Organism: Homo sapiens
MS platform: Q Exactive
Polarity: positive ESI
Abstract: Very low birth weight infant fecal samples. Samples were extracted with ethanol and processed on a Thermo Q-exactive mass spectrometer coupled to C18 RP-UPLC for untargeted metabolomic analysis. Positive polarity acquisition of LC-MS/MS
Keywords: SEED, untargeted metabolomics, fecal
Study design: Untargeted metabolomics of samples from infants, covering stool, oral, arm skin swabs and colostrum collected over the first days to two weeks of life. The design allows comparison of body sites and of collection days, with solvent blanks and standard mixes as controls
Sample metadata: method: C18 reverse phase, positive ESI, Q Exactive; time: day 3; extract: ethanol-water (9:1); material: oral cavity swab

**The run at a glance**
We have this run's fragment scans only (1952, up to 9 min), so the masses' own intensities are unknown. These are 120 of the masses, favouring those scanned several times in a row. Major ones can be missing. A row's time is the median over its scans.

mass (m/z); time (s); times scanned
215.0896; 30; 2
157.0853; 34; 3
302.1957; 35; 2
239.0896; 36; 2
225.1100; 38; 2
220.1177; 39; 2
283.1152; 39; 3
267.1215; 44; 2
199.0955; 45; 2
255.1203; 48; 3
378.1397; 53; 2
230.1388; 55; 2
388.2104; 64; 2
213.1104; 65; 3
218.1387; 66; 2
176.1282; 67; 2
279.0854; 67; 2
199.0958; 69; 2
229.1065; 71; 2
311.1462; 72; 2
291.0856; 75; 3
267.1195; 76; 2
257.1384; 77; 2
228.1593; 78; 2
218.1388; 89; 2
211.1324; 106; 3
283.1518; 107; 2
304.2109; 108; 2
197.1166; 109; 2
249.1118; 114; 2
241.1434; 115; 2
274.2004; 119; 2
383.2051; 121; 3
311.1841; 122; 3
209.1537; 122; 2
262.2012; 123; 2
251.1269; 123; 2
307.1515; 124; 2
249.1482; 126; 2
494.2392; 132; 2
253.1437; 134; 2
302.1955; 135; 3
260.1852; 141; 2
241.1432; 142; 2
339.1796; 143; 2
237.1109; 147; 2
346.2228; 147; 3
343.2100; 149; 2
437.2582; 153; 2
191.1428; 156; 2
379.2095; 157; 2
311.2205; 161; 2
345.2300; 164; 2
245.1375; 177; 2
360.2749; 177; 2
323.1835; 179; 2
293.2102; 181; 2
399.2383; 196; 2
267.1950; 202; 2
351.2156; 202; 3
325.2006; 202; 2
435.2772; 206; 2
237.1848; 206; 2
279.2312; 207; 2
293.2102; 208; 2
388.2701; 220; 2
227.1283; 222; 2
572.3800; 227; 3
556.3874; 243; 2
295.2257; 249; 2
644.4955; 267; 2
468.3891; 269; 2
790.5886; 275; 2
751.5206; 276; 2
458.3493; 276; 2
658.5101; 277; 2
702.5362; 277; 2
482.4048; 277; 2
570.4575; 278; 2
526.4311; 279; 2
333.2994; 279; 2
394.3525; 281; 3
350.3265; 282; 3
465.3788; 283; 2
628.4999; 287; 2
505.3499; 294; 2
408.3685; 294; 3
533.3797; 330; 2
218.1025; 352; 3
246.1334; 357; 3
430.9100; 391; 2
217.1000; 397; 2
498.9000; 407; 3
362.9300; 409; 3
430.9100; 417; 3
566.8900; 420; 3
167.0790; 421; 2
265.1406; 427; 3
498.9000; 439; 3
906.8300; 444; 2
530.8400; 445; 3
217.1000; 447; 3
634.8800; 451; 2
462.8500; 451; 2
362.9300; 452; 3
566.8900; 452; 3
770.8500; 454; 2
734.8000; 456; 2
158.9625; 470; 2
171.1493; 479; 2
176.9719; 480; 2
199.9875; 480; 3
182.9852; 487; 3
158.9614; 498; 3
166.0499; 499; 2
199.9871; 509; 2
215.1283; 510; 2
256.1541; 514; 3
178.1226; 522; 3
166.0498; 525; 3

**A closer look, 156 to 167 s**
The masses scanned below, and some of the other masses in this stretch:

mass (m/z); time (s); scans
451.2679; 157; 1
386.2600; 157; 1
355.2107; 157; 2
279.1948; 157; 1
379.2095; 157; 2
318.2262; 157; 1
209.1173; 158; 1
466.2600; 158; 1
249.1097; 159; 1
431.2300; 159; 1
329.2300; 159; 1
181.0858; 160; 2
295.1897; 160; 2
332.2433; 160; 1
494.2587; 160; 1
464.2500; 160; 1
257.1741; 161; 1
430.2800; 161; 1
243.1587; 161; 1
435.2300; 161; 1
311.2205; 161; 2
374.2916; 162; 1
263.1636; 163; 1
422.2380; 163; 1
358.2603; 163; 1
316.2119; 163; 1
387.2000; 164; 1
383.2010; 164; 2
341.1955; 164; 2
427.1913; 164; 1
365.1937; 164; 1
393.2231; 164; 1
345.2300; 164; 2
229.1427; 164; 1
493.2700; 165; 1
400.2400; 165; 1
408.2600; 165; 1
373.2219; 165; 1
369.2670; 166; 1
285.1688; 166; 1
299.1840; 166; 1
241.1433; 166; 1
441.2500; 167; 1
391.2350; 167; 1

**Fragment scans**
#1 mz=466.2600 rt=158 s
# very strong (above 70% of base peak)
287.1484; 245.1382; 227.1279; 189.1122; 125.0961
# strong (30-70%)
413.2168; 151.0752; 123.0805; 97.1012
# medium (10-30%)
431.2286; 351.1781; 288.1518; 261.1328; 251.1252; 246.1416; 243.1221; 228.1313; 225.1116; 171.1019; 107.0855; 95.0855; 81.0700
Tentative composition C21H40NO10+.
Assigned peaks:
  81.0700 C6H9+
  95.0855 C7H11+
  97.1012 C7H13+
  107.0855 C8H11+
  151.0752 C9H11O2+
  171.1019 C9H15O3+
  189.1122 C9H17O4+
  225.1116 C12H17O4+
  227.1279 C12H19O4+
  243.1221 C12H19O5+
  245.1382 C12H21O5+
  261.1328 C12H21O6+
  287.1484 C14H23O6+ loss of C7H17NO4
  351.1781 C19H27O6+
  413.2168 C21H33O8+ loss of 2 H2O + NH3
  431.2286 C21H35O9+ loss of H2O + NH3

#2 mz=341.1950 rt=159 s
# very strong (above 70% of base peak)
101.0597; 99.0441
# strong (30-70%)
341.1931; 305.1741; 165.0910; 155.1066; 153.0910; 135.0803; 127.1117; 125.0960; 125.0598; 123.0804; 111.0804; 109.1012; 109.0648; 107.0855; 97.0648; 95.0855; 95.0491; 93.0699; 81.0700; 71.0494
The ion is C18H29O6+. A better scan would help confirm this.
Assigned peaks:
  71.0494 C4H7O+
  81.0700 C6H9+
  93.0699 C7H9+
  95.0491 C6H7O+
  95.0855 C7H11+
  97.0648 C6H9O+
  99.0441 C5H7O2+
  101.0597 C5H9O2+
  107.0855 C8H11+
  109.0648 C7H9O+
  109.1012 C8H13+
  111.0804 C7H11O+
  125.0598 C7H9O2+
  127.1117 C8H15O+
  153.0910 C9H13O2+ loss of C9H16O4
  155.1066 C9H15O2+ loss of C9H14O4
  165.0910 C10H13O2+ loss of C8H16O4
  305.1741 C18H25O4+ loss of 2 H2O
  341.1931 C18H29O6+ (precursor)

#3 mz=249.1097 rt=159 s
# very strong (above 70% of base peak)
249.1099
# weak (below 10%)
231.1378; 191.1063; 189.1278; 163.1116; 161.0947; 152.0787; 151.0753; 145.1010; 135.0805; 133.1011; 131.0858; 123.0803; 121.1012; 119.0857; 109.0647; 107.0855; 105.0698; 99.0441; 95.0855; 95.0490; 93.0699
Ion C12H18NaO4+, likely [M+Na]+ of C12H18O4; structure open.
Assigned peaks:
  93.0699 C7H9+ loss of C5H9NaO4
  95.0490 C6H7O+ loss of C6H11NaO3
  95.0855 C7H11+ loss of C5H7NaO4
  99.0441 C5H7O2+ loss of C7H11NaO2
  105.0698 C8H9+ loss of C4H9NaO4
  107.0855 C8H11+ loss of C4H7NaO4
  109.0647 C7H9O+ loss of C5H9NaO3
  119.0857 C9H11+ loss of C3H7NaO4
  131.0858 C10H11+
  145.1010 C11H13+
  151.0753 C9H11O2+ loss of C3H7NaO2
  163.1116 C11H15O+ loss of CH3NaO3
  191.1063 C12H15O2+
  249.1099 C12H18NaO4+ (precursor)

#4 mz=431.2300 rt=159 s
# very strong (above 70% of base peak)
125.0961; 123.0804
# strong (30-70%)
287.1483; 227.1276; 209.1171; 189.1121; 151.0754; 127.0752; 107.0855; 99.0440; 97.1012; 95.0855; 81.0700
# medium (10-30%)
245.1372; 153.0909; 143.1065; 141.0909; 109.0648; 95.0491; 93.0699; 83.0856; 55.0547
Tentative composition C21H35O9+.
Assigned peaks:
  55.0547 C4H7+
  81.0700 C6H9+
  83.0856 C6H11+
  93.0699 C7H9+
  95.0491 C6H7O+
  95.0855 C7H11+
  97.1012 C7H13+
  99.0440 C5H7O2+
  107.0855 C8H11+
  109.0648 C7H9O+
  127.0752 C7H11O2+
  141.0909 C8H13O2+
  143.1065 C8H15O2+
  151.0754 C9H11O2+
  153.0909 C9H13O2+
  189.1121 C9H17O4+
  209.1171 C12H17O3+
  227.1276 C12H19O4+
  245.1372 C12H21O5+ loss of C9H14O4
  287.1483 C14H23O6+ loss of C7H12O3

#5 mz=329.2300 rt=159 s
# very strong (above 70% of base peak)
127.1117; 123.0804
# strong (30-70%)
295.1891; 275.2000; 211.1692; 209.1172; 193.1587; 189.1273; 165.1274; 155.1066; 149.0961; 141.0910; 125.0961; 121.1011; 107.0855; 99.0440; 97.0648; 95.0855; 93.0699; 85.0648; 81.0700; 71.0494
Ion C18H33O5+, likely [M+H]+ of C18H32O5; structure open.
Assigned peaks:
  71.0494 C4H7O+
  81.0700 C6H9+
  85.0648 C5H9O+
  93.0699 C7H9+
  95.0855 C7H11+
  97.0648 C6H9O+
  99.0440 C5H7O2+
  107.0855 C8H11+
  127.1117 C8H15O+
  141.0910 C8H13O2+ loss of C10H20O3
  155.1066 C9H15O2+ loss of C9H18O3
  165.1274 C11H17O+ loss of C7H16O4
  193.1587 C13H21O+ loss of C5H12O4
  211.1692 C13H23O2+ loss of C5H10O3
  275.2000 C18H27O2+ loss of 3 H2O
  295.1891 C17H27O4+

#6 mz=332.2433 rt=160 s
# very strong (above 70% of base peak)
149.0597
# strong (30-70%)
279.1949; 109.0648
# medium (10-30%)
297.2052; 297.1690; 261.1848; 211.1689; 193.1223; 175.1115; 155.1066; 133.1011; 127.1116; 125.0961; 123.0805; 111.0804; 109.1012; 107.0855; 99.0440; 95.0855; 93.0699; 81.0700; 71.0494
Ion C17H34NO5+, likely [M+NH4]+ of C17H30O5; structure open.
Assigned peaks:
  71.0494 C4H7O+
  81.0700 C6H9+
  93.0699 C7H9+
  95.0855 C7H11+
  99.0440 C5H7O2+
  107.0855 C8H11+
  109.0648 C7H9O+
  109.1012 C8H13+
  111.0804 C7H11O+
  127.1116 C8H15O+
  149.0597 C9H9O2+
  155.1066 C9H15O2+ loss of C8H19NO3
  175.1115 C12H15O+
  211.1689 C13H23O2+ loss of C4H11NO3
  261.1848 C17H25O2+
  279.1949 C17H27O3+ loss of 2 H2O + NH3
  297.2052 C17H29O4+ loss of H2O + NH3

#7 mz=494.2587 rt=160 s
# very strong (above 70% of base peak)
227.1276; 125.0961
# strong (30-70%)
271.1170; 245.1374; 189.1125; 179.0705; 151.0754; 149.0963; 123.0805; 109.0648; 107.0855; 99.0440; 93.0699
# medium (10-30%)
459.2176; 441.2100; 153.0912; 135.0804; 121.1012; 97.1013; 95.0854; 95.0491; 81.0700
Ion C22H40NO11+, likely [M+NH4]+ of C22H36O11; structure open.
Assigned peaks:
  81.0700 C6H9+
  93.0699 C7H9+
  95.0491 C6H7O+
  95.0854 C7H11+
  97.1013 C7H13+
  99.0440 C5H7O2+
  107.0855 C8H11+
  109.0648 C7H9O+
  151.0754 C9H11O2+
  153.0912 C9H13O2+
  179.0705 C10H11O3+
  189.1125 C9H17O4+
  227.1276 C12H19O4+
  245.1374 C12H21O5+
  271.1170 C13H19O6+
  441.2100 C22H33O9+ loss of 2 H2O + NH3

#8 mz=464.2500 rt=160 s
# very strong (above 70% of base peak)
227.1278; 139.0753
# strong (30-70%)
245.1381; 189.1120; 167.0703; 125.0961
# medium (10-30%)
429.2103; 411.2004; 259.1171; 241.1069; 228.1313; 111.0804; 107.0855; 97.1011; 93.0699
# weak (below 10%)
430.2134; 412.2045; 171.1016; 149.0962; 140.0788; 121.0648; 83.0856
Tentative composition C21H38NO10+.
Assigned peaks:
  83.0856 C6H11+
  93.0699 C7H9+
  97.1011 C7H13+
  107.0855 C8H11+
  111.0804 C7H11O+
  121.0648 C8H9O+
  139.0753 C8H11O2+
  167.0703 C9H11O3+
  171.1016 C9H15O3+
  189.1120 C9H17O4+
  227.1278 C12H19O4+
  241.1069 C12H17O5+
  245.1381 C12H21O5+
  259.1171 C12H19O6+
  411.2004 C21H31O8+ loss of 2 H2O + NH3
  429.2103 C21H33O9+ loss of H2O + NH3

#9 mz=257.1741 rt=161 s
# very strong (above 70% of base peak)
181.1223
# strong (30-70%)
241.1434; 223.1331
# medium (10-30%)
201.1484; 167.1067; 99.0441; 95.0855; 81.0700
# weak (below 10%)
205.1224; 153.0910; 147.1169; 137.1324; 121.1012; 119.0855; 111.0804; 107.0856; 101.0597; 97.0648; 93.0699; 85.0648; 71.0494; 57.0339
The ion is C14H25O4+. This ion alone may not settle the call.
Assigned peaks:
  57.0339 C3H5O+
  71.0494 C4H7O+ loss of C10H18O3
  81.0700 C6H9+ loss of C8H16O4
  85.0648 C5H9O+ loss of C9H16O3
  93.0699 C7H9+ loss of C7H16O4
  95.0855 C7H11+ loss of C7H14O4
  97.0648 C6H9O+ loss of C8H16O3
  99.0441 C5H7O2+ loss of C9H18O2
  101.0597 C5H9O2+ loss of C9H16O2
  107.0856 C8H11+ loss of C6H14O4
  111.0804 C7H11O+ loss of C7H14O3
  119.0855 C9H11+
  137.1324 C10H17+ loss of C4H8O4
  147.1169 C11H15+
  153.0910 C9H13O2+ loss of C5H12O2
  167.1067 C10H15O2+ loss of C4H10O2
  181.1223 C11H17O2+ loss of C3H8O2
  201.1484 C11H21O3+ loss of C3H4O
  205.1224 C13H17O2+
  223.1331 C13H19O3+
  241.1434 C13H21O4+ loss of CH4

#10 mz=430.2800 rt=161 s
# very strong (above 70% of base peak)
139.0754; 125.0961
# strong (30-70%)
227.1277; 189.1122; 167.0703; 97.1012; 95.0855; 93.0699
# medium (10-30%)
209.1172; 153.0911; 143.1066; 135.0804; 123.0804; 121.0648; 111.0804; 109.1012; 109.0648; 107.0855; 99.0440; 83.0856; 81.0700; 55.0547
Ion C22H40NO7+, likely [M+NH4]+ of C22H36O7; structure open.
Assigned peaks:
  55.0547 C4H7+
  81.0700 C6H9+
  83.0856 C6H11+
  93.0699 C7H9+
  95.0855 C7H11+
  97.1012 C7H13+
  99.0440 C5H7O2+
  107.0855 C8H11+
  109.0648 C7H9O+
  109.1012 C8H13+
  111.0804 C7H11O+
  121.0648 C8H9O+
  139.0754 C8H11O2+
  143.1066 C8H15O2+
  153.0911 C9H13O2+
  167.0703 C9H11O3+
  189.1122 C9H17O4+
  209.1172 C12H17O3+
  227.1277 C12H19O4+

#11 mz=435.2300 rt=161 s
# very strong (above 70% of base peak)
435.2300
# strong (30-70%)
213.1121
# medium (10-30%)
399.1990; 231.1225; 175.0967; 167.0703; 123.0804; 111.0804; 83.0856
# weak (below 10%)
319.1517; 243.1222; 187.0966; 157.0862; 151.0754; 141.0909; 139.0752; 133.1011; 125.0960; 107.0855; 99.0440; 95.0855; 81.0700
The ion is C26H36KO3+. This ion alone may not settle the call.
Assigned peaks:
  81.0700 C6H9+
  83.0856 C6H11+
  95.0855 C7H11+
  99.0440 C5H7O2+
  107.0855 C8H11+
  111.0804 C7H11O+
  139.0752 C8H11O2+
  141.0909 C8H13O2+
  151.0754 C9H11O2+
  157.0862 C8H13O3+
  167.0703 C9H11O3+
  435.2300 C26H36KO3+ (precursor)

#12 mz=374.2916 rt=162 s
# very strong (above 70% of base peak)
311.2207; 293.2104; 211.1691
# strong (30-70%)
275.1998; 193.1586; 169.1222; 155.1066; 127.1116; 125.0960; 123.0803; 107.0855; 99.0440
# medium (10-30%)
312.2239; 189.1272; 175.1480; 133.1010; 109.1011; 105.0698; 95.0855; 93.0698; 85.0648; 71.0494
Ion C20H40NO5+, likely [M+NH4]+ of C20H36O5; structure open. A better scan would help confirm this.
Assigned peaks:
  71.0494 C4H7O+
  85.0648 C5H9O+
  93.0698 C7H9+
  95.0855 C7H11+
  99.0440 C5H7O2+
  105.0698 C8H9+
  107.0855 C8H11+
  109.1011 C8H13+
  127.1116 C8H15O+
  155.1066 C9H15O2+
  169.1222 C10H17O2+
  175.1480 C13H19+
  189.1272 C13H17O+
  193.1586 C13H21O+
  211.1691 C13H23O2+ loss of C7H17NO3
  275.1998 C18H27O2+
  293.2104 C18H29O3+
  311.2207 C18H31O4+

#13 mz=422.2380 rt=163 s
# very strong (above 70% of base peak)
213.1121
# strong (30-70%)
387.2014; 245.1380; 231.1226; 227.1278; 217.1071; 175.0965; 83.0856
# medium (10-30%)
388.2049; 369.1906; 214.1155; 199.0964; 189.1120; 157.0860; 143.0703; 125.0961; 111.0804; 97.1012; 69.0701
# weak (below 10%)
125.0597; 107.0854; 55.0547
Tentative composition C19H36NO9+.
Assigned peaks:
  55.0547 C4H7+
  69.0701 C5H9+
  83.0856 C6H11+
  97.1012 C7H13+
  107.0854 C8H11+
  111.0804 C7H11O+
  125.0597 C7H9O2+
  143.0703 C7H11O3+
  157.0860 C8H13O3+
  175.0965 C8H15O4+
  189.1120 C9H17O4+
  199.0964 C10H15O4+
  213.1121 C11H17O4+
  217.1071 C10H17O5+
  227.1278 C12H19O4+ loss of C7H17NO5
  231.1226 C11H19O5+ loss of C8H17NO4
  245.1380 C12H21O5+ loss of C7H15NO4
  369.1906 C19H29O7+ loss of 2 H2O + NH3
  387.2014 C19H31O8+ loss of H2O + NH3

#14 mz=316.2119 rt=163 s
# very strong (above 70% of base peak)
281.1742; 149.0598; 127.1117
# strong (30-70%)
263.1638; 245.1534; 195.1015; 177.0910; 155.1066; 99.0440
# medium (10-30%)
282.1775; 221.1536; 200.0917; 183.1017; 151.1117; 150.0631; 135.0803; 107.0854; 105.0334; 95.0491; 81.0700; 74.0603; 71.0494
Tentative composition C16H30NO5+.
Assigned peaks:
  71.0494 C4H7O+
  81.0700 C6H9+
  95.0491 C6H7O+
  99.0440 C5H7O2+
  105.0334 C7H5O+
  107.0854 C8H11+
  127.1117 C8H15O+ loss of C8H15NO4
  149.0598 C9H9O2+
  151.1117 C10H15O+ loss of C6H15NO4
  155.1066 C9H15O2+ loss of C7H15NO3
  183.1017 C10H15O3+ loss of C6H15NO2
  200.0917 C9H14NO4+ loss of C7H16O
  221.1536 C14H21O2+
  245.1534 C16H21O2+
  263.1638 C16H23O3+ loss of 2 H2O + NH3
  281.1742 C16H25O4+ loss of H2O + NH3

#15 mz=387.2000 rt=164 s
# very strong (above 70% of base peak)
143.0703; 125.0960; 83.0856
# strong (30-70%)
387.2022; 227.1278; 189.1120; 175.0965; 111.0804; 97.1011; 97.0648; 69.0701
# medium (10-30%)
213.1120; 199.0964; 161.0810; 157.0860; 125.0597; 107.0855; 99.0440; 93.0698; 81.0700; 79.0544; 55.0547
Ion C19H31O8+, likely [M+H]+ of C19H30O8; structure open.
Assigned peaks:
  55.0547 C4H7+
  69.0701 C5H9+
  79.0544 C6H7+
  81.0700 C6H9+
  83.0856 C6H11+
  93.0698 C7H9+
  97.0648 C6H9O+
  97.1011 C7H13+
  99.0440 C5H7O2+
  107.0855 C8H11+
  111.0804 C7H11O+
  125.0597 C7H9O2+
  143.0703 C7H11O3+
  157.0860 C8H13O3+
  161.0810 C7H13O4+
  175.0965 C8H15O4+
  189.1120 C9H17O4+ loss of C10H14O4
  199.0964 C10H15O4+ loss of C9H16O4
  213.1120 C11H17O4+ loss of C8H14O4
  227.1278 C12H19O4+ loss of C7H12O4
  387.2022 C19H31O8+ (precursor)

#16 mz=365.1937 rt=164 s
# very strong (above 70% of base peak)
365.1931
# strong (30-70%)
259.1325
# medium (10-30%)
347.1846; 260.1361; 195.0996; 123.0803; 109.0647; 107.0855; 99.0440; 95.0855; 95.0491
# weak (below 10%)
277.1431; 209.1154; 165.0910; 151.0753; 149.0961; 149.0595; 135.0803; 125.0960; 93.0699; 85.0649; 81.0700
The ion is C20H29O6+. A better scan would help confirm this.
Assigned peaks:
  81.0700 C6H9+
  85.0649 C5H9O+
  93.0699 C7H9+
  95.0491 C6H7O+
  95.0855 C7H11+
  99.0440 C5H7O2+
  107.0855 C8H11+
  109.0647 C7H9O+
  149.0595 C9H9O2+
  151.0753 C9H11O2+
  165.0910 C10H13O2+
  209.1154 C12H17O3+ loss of C8H12O3
  259.1325 C16H19O3+ loss of C4H10O3
  277.1431 C16H21O4+ loss of C4H8O2
  347.1846 C20H27O5+ loss of H2O
  365.1931 C20H29O6+ (precursor)

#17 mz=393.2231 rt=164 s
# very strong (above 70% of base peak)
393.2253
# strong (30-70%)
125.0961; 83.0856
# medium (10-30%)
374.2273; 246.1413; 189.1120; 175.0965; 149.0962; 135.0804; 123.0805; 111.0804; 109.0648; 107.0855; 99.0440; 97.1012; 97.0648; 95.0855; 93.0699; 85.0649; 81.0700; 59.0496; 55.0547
Tentative composition C20H34NaO6+. A better scan would help confirm this.
Assigned peaks:
  55.0547 C4H7+
  59.0496 C3H7O+
  81.0700 C6H9+
  83.0856 C6H11+
  85.0649 C5H9O+
  93.0699 C7H9+
  95.0855 C7H11+
  97.0648 C6H9O+
  97.1012 C7H13+
  99.0440 C5H7O2+
  107.0855 C8H11+
  109.0648 C7H9O+
  111.0804 C7H11O+
  175.0965 C8H15O4+
  189.1120 C9H17O4+
  393.2253 C20H34NaO6+ (precursor)

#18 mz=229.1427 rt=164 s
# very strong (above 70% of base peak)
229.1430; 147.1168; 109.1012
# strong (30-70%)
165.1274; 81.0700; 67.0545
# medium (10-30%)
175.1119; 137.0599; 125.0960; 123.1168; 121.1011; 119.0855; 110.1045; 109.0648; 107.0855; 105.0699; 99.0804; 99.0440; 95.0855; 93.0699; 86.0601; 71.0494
A weak lead: FA 12:2;O2, C12H20O4, [M+H]+.
Assigned peaks:
  67.0545 C5H7+ loss of C7H14O4
  71.0494 C4H7O+ loss of C8H14O3
  81.0700 C6H9+ loss of C6H12O4
  93.0699 C7H9+ loss of C5H12O4
  95.0855 C7H11+ loss of C5H10O4
  99.0440 C5H7O2+ loss of C7H14O2
  99.0804 C6H11O+ loss of C6H10O3
  105.0699 C8H9+
  107.0855 C8H11+ loss of C4H10O4
  109.0648 C7H9O+ loss of C5H12O3
  109.1012 C8H13+ loss of C4H8O4
  119.0855 C9H11+
  123.1168 C9H15+ loss of C3H6O4
  147.1168 C11H15+
  165.1274 C11H17O+ loss of CH2O2 + H2O
  175.1119 C12H15O+ loss of 3 H2O
  229.1430 C12H21O4+ (precursor)

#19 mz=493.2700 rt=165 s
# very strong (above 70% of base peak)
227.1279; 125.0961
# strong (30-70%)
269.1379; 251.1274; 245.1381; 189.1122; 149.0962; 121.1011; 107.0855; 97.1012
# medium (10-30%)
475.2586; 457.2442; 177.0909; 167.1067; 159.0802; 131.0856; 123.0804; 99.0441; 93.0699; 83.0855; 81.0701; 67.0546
Candidate ion formulas, none certain: C29H37N2O5+, score 0.37. Losses from the precursor: H2O to 475.2586. Low-mass fragments fit 131.0856 C10H11+, 107.0855 C8H11+, 97.1012 C7H13+, 93.0699 C7H9+, 83.0855 C6H11+, 81.0701 C6H9+, 67.0546 C5H7+.

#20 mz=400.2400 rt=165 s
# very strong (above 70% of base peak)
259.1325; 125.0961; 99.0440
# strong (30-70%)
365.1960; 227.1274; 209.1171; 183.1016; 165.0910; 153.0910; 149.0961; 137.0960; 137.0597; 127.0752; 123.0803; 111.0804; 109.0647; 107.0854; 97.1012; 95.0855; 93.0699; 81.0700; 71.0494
Low-mass fragments fit 107.0854 C8H11+, 97.1012 C7H13+, 95.0855 C7H11+, 93.0699 C7H9+, 81.0700 C6H9+.

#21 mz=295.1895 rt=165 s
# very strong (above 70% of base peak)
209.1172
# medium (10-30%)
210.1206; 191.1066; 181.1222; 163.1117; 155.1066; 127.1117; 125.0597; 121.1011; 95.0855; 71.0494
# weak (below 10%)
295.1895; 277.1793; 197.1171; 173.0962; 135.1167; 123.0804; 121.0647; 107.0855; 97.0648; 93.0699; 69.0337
Ion C17H27O4+, likely [M+H]+ of C17H26O4; structure open.
Assigned peaks:
  69.0337 C4H5O+
  71.0494 C4H7O+
  93.0699 C7H9+
  95.0855 C7H11+
  97.0648 C6H9O+ loss of C11H18O3
  107.0855 C8H11+ loss of C9H16O4
  121.0647 C8H9O+ loss of C9H18O3
  125.0597 C7H9O2+ loss of C10H18O2
  127.1117 C8H15O+ loss of C9H12O3
  135.1167 C10H15+ loss of C7H12O4
  155.1066 C9H15O2+ loss of C8H12O2
  163.1117 C11H15O+ loss of C6H12O3
  181.1222 C11H17O2+ loss of C6H10O2
  191.1066 C12H15O2+ loss of C5H12O2
  197.1171 C11H17O3+ loss of C6H10O
  209.1172 C12H17O3+ loss of C5H10O
  277.1793 C17H25O3+ loss of H2O
  295.1895 C17H27O4+ (precursor)

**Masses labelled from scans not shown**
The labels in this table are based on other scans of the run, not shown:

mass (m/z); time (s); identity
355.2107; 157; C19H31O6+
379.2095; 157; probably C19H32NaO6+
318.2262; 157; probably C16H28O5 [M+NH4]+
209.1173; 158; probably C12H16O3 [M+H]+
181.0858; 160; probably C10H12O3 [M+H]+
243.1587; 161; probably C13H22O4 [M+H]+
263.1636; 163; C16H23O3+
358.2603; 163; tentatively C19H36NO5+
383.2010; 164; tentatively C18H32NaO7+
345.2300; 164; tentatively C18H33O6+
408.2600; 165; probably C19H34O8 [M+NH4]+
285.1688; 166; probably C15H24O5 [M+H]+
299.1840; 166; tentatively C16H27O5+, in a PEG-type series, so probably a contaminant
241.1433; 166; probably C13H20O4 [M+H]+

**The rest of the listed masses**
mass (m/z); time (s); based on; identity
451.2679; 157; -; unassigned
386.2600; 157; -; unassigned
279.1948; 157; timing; probably [M+H-2H2O]+ of the molecule that gives 332.2433 (C17H30O5)
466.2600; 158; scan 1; tentatively C21H40NO10+
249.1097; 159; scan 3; probably C12H18O4 [M+Na]+
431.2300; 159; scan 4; tentatively C21H35O9+
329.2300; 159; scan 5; probably C18H32O5 [M+H]+
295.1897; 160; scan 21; probably C17H26O4 [M+H]+
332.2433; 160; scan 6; probably C17H30O5 [M+NH4]+
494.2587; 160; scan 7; probably C22H36O11 [M+NH4]+
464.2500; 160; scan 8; tentatively C21H38NO10+
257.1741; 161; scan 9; probably C14H25O4+
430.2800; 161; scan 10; probably C22H36O7 [M+NH4]+
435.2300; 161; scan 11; probably C26H36KO3+
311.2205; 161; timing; probably [M+H-H2O]+ of the molecule that gives 329.2300 (C18H32O5)
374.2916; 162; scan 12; probably C20H36O5 [M+NH4]+
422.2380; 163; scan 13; tentatively C19H36NO9+
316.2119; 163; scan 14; tentatively C16H30NO5+
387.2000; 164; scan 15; probably C19H30O8 [M+H]+
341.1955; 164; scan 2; probably C18H29O6+
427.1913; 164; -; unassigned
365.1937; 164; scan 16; probably C20H29O6+
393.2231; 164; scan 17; tentatively C20H34NaO6+
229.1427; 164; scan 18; tentatively FA 12:2;O2, C12H20O4 [M+H]+
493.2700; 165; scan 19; unassigned
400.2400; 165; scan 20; unassigned
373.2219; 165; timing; probably [M+H-H2O]+ of the molecule that gives 408.2600 (C19H34O8)
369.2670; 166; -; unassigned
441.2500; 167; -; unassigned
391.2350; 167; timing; probably [M+H]+ of the molecule that gives 408.2600 (C19H34O8)

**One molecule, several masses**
- At 159 s, 2 masses probably come from one molecule, C18H32O5: 329.2300 [M+H]+ and 311.2205 [M+H-H2O]+.
- At 160 s, 2 masses probably come from one molecule, C17H30O5: 332.2433 [M+NH4]+ and 279.1948 [M+H-2H2O]+.
- At 165 s, 3 masses probably come from one molecule, C19H34O8: 408.2600 [M+NH4]+, 391.2350 [M+H]+ and 373.2219 [M+H-H2O]+.